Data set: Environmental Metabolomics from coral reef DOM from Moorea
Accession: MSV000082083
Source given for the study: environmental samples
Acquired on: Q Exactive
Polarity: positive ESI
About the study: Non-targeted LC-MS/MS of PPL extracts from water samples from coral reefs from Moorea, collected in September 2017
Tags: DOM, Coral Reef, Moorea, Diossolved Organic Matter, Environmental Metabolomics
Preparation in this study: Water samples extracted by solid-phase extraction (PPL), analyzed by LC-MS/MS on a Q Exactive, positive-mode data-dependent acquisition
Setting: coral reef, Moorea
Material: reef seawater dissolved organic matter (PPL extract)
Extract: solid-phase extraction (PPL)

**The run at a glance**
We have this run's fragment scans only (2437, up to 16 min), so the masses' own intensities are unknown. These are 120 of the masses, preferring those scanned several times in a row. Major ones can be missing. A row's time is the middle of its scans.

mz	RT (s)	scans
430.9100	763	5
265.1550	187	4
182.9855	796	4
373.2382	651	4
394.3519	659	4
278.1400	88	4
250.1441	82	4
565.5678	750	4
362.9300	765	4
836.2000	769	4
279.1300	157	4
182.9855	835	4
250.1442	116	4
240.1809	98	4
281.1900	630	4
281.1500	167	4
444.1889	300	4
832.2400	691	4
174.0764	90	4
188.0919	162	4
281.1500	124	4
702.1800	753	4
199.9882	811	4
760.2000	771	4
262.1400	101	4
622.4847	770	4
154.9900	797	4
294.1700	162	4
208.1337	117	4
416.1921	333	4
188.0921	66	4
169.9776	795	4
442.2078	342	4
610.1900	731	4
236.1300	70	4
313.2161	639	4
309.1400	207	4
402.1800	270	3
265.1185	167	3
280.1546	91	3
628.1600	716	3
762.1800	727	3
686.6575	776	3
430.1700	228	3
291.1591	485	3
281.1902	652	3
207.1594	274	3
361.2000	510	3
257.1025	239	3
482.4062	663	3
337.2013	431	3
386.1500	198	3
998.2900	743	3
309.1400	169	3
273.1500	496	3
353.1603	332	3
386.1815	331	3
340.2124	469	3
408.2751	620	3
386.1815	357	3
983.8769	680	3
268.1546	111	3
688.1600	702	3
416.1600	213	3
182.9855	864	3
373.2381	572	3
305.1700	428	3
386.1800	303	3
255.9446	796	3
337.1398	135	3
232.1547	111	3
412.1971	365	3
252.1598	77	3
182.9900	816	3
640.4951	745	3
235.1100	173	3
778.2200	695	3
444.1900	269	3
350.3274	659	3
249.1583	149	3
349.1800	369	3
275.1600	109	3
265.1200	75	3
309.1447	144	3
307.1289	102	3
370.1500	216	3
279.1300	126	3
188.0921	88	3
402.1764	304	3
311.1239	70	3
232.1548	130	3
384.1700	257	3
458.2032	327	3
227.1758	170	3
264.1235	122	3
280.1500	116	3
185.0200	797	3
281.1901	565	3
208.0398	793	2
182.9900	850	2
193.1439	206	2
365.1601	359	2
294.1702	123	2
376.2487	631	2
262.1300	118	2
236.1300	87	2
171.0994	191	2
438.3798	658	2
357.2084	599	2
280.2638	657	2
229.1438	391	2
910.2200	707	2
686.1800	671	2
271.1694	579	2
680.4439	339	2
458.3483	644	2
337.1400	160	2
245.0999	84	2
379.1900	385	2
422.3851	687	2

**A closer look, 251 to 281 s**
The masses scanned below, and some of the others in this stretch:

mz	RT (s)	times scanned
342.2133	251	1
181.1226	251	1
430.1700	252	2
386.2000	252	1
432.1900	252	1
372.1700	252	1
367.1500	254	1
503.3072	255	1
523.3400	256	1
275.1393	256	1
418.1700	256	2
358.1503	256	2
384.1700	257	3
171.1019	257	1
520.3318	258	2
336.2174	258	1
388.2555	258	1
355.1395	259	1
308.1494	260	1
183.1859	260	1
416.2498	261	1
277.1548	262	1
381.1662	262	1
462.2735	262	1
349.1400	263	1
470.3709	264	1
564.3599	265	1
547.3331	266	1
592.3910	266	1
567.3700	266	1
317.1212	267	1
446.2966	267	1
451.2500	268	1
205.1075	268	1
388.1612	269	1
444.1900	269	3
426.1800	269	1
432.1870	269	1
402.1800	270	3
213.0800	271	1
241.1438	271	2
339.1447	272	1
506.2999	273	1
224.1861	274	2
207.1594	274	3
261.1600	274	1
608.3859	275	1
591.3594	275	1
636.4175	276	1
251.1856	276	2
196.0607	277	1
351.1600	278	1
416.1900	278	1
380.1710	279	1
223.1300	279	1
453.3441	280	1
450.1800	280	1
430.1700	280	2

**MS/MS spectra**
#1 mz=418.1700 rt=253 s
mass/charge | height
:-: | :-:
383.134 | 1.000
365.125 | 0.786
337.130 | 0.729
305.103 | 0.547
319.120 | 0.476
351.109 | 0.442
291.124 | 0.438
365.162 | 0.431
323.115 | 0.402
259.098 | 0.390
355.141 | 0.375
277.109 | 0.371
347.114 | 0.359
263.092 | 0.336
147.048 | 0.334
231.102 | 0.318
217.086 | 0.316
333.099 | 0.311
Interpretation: Fragment formulas: 383.134 C18H23O9+, 365.125 C18H21O8+. C18H28NO10+; most likely C18H24O10 as [M+NH4]+. No structure assigned.

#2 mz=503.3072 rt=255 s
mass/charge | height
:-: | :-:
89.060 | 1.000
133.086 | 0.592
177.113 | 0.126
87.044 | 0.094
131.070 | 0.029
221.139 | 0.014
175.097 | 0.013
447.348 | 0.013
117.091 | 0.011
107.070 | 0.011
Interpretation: Fragments: 177.113 C8H17O4+, 133.086 C6H13O3+, 89.060 C4H9O2+. Putatively undecaethylene glycol (C22H46O12, [M+H]+): OCCOCCOCCOCCOCCOCCOCCOCCOCCOCCOCCO. (Organic oxygen compounds > Organooxygen compounds)

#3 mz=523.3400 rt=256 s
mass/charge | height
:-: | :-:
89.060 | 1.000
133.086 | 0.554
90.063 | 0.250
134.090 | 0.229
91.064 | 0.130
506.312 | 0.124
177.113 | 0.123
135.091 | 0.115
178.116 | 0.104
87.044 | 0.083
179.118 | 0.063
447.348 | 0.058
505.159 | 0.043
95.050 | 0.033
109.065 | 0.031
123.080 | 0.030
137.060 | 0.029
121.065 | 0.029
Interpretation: Neutral losses: NH3 to 506.312. Low-mass fragments fit 133.086 C6H13O3+, 89.060 C4H9O2+, 87.044 C4H7O2+. Possible markers: 133.086 (polyethylene glycol unit), 89.060 (polyethylene glycol unit). Ranked ion formulas (unconfirmed): C28H47N2O7+, score 0.15.

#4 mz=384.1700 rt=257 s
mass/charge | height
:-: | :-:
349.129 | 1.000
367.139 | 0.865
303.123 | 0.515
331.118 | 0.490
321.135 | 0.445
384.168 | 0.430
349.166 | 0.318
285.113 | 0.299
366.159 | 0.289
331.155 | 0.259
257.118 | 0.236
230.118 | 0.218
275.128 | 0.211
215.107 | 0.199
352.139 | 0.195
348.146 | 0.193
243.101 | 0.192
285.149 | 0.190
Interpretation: Likely metal adduct ion.

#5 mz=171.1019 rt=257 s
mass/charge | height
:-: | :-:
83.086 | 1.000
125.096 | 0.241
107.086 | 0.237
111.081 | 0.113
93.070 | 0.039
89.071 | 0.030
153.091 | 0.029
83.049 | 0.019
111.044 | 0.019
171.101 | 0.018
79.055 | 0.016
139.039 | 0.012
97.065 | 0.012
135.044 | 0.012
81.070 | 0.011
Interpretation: Fragment formulas: 125.096 C8H13O+, 111.081 C7H11O+, 107.086 C8H11+, 83.086 C6H11+. The ion is C9H15O3+.

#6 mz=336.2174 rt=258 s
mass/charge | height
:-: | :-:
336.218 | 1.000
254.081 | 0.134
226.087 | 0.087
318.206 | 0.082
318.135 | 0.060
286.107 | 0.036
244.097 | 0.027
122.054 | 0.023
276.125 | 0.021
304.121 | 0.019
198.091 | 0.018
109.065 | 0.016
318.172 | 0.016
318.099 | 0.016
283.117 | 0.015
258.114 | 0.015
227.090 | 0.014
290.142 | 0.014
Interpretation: Likely metal adduct ion.

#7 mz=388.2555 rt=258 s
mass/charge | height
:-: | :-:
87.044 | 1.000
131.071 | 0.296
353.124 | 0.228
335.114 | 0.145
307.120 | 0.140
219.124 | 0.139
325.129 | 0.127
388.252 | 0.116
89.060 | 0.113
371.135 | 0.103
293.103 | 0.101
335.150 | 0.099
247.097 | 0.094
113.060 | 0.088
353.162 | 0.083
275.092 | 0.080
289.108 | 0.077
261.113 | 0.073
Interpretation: Fragment formulas: 131.071 C6H11O3+, 89.060 C4H9O2+, 87.044 C4H7O2+. Tentatively Octaethylene glycol, OCCOCCOCCOCCOCCOCCOCCOCCO (C16H34O9, [M+NH4]+).
Ranked candidates for C16H34O9 [M+NH4]+: 0.56 Octaethylene glycol, OCCOCCOCCOCCOCCOCCOCCOCCO | 0.44 none of these

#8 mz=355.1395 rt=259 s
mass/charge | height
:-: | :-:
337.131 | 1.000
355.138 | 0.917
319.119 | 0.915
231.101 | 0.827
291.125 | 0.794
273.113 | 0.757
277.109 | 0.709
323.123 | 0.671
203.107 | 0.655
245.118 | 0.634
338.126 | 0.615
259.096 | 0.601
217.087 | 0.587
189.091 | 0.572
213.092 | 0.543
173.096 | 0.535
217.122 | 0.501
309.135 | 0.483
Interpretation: Neutral losses: 2 H2O to 319.119, CH2O2 + H2O to 291.125. Assigned product ions: 319.119 C17H19O6+, 231.101 C14H15O3+. C17H23O8+; most likely C17H22O8 as [M+H]+. No structure assigned.

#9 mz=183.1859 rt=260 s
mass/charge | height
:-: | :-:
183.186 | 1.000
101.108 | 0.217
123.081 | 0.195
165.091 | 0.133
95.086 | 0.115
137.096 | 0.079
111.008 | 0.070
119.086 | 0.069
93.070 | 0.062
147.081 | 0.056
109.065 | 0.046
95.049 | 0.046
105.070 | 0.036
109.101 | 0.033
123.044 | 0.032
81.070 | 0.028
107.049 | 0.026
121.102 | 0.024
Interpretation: Fragment formulas: 109.101 C8H13+, 101.108 C5H13N2+, 95.086 C7H11+, 93.070 C7H9+, 81.070 C6H9+. C11H23N2+; most likely C11H22N2 as [M+H]+. No structure assigned.

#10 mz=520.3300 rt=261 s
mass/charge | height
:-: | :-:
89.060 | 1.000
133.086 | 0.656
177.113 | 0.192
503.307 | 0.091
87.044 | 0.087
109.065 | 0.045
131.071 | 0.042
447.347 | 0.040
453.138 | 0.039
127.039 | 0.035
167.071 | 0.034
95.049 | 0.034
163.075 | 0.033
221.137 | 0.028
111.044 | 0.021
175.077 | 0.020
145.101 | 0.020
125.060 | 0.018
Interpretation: Elutes with scan 2, and the two masses fit one molecule, C22H46O12, as [M+H]+ there and [M+NH4]+ here. Going by this scan only: Low-mass fragments fit 133.086 C6H13O3+, 89.060 C4H9O2+, 87.044 C4H7O2+. Possible markers: 133.086 (polyethylene glycol unit), 89.060 (polyethylene glycol unit). Ranked ion formulas (unconfirmed): C26H50NO7S+, score 0.22.

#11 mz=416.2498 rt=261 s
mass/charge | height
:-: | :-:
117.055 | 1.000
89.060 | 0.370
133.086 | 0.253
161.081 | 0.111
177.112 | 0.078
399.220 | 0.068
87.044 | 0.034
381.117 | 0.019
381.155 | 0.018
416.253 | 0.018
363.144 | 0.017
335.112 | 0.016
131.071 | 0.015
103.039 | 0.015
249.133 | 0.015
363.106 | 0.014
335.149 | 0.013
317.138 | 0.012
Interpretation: [M+NH4]+ of C17H34O10; a weak lead is COC(=O)COCCOCCOCCOCCOCCOCCOCCO or something close to it. Class: Carboxylic acids and derivatives.
Ranked candidates for C17H34O10 [M+NH4]+: 0.38 COC(=O)COCCOCCOCCOCCOCCOCCOCCO | 0.62 none of these

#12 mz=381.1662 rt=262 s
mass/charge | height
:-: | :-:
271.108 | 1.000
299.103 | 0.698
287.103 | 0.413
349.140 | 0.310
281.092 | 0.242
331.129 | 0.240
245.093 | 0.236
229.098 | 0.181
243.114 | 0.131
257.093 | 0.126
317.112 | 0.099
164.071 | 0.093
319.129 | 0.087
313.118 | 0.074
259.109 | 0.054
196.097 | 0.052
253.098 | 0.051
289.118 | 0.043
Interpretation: Assigned ions: 349.140 C17H21N2O6+, 299.103 C16H15N2O4+, 287.103 C15H15N2O4+, 271.108 C15H15N2O3+. C18H25N2O7+; most likely C18H24N2O7 as [M+H]+. No structure assigned.

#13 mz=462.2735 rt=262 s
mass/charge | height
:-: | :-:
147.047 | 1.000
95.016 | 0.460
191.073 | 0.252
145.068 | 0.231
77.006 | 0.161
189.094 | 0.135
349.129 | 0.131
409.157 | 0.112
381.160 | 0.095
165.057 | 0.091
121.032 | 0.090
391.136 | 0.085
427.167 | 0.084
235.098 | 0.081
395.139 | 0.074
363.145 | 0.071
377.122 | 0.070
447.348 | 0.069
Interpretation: Not annotated.

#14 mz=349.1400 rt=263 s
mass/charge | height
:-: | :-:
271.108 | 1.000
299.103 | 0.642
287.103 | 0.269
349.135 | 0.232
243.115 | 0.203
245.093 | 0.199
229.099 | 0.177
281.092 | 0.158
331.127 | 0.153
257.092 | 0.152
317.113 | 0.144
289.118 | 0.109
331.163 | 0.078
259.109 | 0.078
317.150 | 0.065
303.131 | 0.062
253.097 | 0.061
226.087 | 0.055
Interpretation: Fragment formulas: 299.103 C16H15N2O4+, 287.103 C15H15N2O4+, 271.108 C15H15N2O3+. The ion is C17H21N2O6+.

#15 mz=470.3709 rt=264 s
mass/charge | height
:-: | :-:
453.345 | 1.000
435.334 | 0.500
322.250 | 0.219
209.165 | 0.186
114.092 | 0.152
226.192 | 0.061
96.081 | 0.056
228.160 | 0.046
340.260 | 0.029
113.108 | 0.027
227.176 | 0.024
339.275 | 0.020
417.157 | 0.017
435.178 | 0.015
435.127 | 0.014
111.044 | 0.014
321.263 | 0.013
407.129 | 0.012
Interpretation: Neutral losses: NH3 to 453.345, H2O + NH3 to 435.334. Fragment formulas: 453.345 C24H45N4O4+, 435.334 C24H43N4O3+, 322.250 C18H32N3O2+, 209.165 C12H21N2O+. Tentatively O=C1CCCCCNC(=O)CCCCCNC(=O)CCCCCNC(=O)CCCCCN1 (C24H44N4O4, [M+NH4]+). Class: Lactams.
Ranked candidates for C24H44N4O4 [M+NH4]+: 0.63 O=C1CCCCCNC(=O)CCCCCNC(=O)CCCCCNC(=O)CCCCCN1 | 0.37 none of these

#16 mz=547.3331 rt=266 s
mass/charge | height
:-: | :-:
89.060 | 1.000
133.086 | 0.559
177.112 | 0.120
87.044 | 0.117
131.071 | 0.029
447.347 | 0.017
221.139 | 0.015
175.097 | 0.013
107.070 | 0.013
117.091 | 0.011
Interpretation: Fragment formulas: 177.112 C8H17O4+, 133.086 C6H13O3+, 89.060 C4H9O2+. Likely dodecaethylene glycol, OCCOCCOCCOCCOCCOCCOCCOCCOCCOCCOCCOCCO (C24H50O13, [M+H]+). Class: Organooxygen compounds.
Ranked candidates for C24H50O13 [M+H]+: 0.84 dodecaethylene glycol, OCCOCCOCCOCCOCCOCCOCCOCCOCCOCCOCCOCCO | 0.16 none of these

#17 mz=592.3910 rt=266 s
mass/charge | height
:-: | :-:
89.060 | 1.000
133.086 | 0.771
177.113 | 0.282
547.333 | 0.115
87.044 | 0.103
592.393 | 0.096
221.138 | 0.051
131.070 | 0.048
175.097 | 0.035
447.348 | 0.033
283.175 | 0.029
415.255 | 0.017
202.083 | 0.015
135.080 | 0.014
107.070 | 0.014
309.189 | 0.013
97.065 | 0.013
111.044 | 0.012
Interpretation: Neutral losses: C2H7N to 547.333. Assigned product ions: 547.333 C24H51O13+, 177.113 C8H17O4+, 133.086 C6H13O3+, 89.060 C4H9O2+. C26H58NO13+; most likely C26H54O13 as [M+NH4]+. No structure assigned. Class: Organooxygen compounds.
Ranked candidates for C26H54O13 [M+NH4]+: 0.43 CCOCCOCCOCCOCCOCCOCCOCCOCCOCCOCCOCCOCCO | 0.05 OCCOCCOCCOCCOCCOCCCCOCCOCCOCCOCCOCCOCCO | 0.52 none of these

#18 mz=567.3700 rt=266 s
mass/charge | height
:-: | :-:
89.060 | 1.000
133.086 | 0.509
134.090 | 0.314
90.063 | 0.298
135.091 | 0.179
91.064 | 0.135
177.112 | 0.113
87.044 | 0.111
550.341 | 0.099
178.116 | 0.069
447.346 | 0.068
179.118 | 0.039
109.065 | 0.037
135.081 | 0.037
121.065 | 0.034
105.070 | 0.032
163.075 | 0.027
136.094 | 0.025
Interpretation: Low-mass fragments fit 133.086 C6H13O3+, 89.060 C4H9O2+, 87.044 C4H7O2+. Possible markers: 133.086 (polyethylene glycol unit), 89.060 (polyethylene glycol unit).

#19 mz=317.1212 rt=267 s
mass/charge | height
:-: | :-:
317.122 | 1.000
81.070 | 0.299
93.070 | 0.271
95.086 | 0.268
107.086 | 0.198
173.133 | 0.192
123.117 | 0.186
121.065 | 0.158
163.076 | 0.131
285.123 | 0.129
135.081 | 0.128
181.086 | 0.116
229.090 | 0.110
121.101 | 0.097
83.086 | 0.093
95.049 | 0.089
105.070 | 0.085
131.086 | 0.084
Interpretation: C12H22NaO8+; most likely C12H22O8 as [M+Na]+. No structure assigned. This ion alone may not settle the call.

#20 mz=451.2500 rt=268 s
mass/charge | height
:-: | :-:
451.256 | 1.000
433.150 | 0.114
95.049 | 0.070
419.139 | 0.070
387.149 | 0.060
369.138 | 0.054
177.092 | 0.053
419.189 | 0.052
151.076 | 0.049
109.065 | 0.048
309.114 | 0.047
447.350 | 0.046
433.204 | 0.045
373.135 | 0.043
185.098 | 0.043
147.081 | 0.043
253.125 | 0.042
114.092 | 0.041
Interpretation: Low-mass fragments fit 114.092 C6H12NO+, 109.065 C7H9O+, 95.049 C6H7O+.

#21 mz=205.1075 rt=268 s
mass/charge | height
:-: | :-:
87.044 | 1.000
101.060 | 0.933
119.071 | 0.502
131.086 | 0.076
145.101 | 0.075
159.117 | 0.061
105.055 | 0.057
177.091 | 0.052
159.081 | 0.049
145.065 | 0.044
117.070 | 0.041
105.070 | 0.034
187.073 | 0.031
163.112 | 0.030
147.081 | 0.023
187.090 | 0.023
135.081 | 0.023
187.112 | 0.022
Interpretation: Fragment formulas: 119.071 C5H11O3+, 105.055 C4H9O3+, 101.060 C5H9O2+, 87.044 C4H7O2+. C9H17O5+; most likely C9H16O5 as [M+H]+. No structure assigned.

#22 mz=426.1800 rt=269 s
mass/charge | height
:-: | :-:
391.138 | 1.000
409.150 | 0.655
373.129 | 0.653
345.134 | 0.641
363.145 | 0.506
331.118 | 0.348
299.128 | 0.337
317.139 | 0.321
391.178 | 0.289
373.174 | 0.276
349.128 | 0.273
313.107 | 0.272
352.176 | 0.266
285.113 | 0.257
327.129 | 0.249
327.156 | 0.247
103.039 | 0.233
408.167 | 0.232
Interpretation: Low-mass fragments fit 103.039 C4H7O3+.

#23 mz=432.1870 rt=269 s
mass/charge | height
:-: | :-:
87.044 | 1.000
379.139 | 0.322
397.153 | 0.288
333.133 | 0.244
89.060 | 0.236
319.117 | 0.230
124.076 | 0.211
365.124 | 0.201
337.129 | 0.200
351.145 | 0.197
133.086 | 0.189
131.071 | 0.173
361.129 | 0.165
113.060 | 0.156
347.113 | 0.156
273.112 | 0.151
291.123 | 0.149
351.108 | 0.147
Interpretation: Assigned ions: 379.139 C19H23O8+, 333.133 C18H21O6+, 87.044 C4H7O2+. The ion is C19H30NO10+.

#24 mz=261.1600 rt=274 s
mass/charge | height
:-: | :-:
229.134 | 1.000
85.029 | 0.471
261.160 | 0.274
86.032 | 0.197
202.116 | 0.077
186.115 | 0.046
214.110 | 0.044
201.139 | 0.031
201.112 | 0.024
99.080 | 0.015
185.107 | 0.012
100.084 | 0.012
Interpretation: Peaks explained: 229.134 C14H17N2O+, 85.029 C4H5O2+. Best ion formula, uncertain: C15H21N2O2+.

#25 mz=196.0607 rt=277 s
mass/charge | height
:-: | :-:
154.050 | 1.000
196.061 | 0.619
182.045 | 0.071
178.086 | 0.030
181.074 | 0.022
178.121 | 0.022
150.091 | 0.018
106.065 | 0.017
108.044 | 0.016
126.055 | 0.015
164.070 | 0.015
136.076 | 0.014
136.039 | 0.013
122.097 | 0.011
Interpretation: Fragment formulas: 182.045 C8H8NO4+, 154.050 C7H8NO3+. The ion is C9H10NO4+. Class: Pyridines and derivatives.

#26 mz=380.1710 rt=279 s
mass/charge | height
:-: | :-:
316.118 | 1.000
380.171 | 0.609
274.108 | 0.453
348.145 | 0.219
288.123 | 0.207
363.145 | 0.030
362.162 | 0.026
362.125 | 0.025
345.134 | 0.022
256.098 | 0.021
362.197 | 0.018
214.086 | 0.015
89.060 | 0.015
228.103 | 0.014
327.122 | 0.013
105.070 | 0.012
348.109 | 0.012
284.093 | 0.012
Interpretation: Fragments: 316.118 C17H18NO5+, 274.108 C15H16NO4+. The ion is C19H26NO7+.

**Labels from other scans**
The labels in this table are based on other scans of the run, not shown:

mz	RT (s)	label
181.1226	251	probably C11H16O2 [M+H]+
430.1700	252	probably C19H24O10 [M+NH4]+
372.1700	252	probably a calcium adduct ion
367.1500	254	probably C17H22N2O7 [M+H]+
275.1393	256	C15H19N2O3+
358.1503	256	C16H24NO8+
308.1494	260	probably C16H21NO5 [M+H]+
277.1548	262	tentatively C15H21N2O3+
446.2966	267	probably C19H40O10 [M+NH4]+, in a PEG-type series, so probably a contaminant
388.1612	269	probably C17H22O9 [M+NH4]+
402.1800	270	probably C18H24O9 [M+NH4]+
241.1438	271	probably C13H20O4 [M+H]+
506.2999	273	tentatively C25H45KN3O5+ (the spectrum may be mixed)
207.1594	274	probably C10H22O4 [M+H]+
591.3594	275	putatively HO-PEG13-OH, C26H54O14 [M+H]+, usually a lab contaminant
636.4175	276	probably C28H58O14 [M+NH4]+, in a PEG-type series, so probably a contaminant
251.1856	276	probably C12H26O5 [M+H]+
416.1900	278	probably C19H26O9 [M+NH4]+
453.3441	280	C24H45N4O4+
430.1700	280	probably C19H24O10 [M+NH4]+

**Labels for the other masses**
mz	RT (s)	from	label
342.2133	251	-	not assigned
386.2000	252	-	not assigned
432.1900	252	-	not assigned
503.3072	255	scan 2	putatively undecaethylene glycol, C22H46O12 [M+H]+, usually a lab contaminant
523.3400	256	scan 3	not assigned
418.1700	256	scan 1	probably C18H24O10 [M+NH4]+
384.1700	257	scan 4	probably a metal adduct ion
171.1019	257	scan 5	C9H15O3+
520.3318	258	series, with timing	probably [M+NH4]+ of the molecule that gives 503.3072 (putatively undecaethylene glycol), usually a lab contaminant
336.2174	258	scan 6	probably a metal adduct ion
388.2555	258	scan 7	tentatively Octaethylene glycol, C16H34O9 [M+NH4]+, usually a lab contaminant
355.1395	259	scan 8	probably C17H22O8 [M+H]+
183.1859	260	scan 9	probably C11H22N2 [M+H]+
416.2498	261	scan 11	tentatively COC(=O)COCCOCCOCCOCCOCCOCCOCCO or an isomer, C17H34O10 [M+NH4]+, usually a lab contaminant
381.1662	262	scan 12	probably C18H24N2O7 [M+H]+
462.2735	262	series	probably a PEG-type polymer or detergent, in a series with steps of C2H4O
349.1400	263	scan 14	C17H21N2O6+
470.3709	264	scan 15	tentatively O=C1CCCCCNC(=O)CCCCCNC(=O)CCCCCNC(=O)CCCCCN1, C24H44N4O4 [M+NH4]+, usually a lab contaminant
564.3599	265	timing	probably [M+NH4]+ of the molecule that gives 547.3331 (likely dodecaethylene glycol), usually a lab contaminant
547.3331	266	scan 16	likely dodecaethylene glycol, C24H50O13 [M+H]+, usually a lab contaminant
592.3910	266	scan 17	probably C26H54O13 [M+NH4]+, in a PEG-type series, so probably a contaminant
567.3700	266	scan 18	not assigned
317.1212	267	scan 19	probably C12H22O8 [M+Na]+
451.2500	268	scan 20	not assigned
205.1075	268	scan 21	probably C9H16O5 [M+H]+
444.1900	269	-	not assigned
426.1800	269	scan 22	not assigned
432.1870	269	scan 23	C19H30NO10+
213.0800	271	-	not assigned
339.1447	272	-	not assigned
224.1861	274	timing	probably [M+NH4]+ of the molecule that gives 207.1594 (C10H22O4)
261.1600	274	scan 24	tentatively C15H21N2O2+
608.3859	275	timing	probably [M+NH4]+ of the molecule that gives 591.3594 (putatively HO-PEG13-OH), usually a lab contaminant
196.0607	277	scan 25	C9H10NO4+
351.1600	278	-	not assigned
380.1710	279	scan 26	C19H26NO7+
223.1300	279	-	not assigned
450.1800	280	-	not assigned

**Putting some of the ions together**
- At 255 s, 2 masses probably come from one molecule, putatively undecaethylene glycol (C22H46O12), usually a lab contaminant: 503.3072 [M+H]+ and 520.3318 [M+NH4]+.
- At 266 s, 2 masses probably come from one molecule, likely dodecaethylene glycol (C24H50O13), usually a lab contaminant: 547.3331 [M+H]+ and 564.3599 [M+NH4]+.
- At 274 s, 2 masses probably come from one molecule, C10H22O4: 207.1594 [M+H]+ and 224.1861 [M+NH4]+.
- At 275 s, 2 masses probably come from one molecule, putatively HO-PEG13-OH (C26H54O14), usually a lab contaminant: 591.3594 [M+H]+ and 608.3859 [M+NH4]+.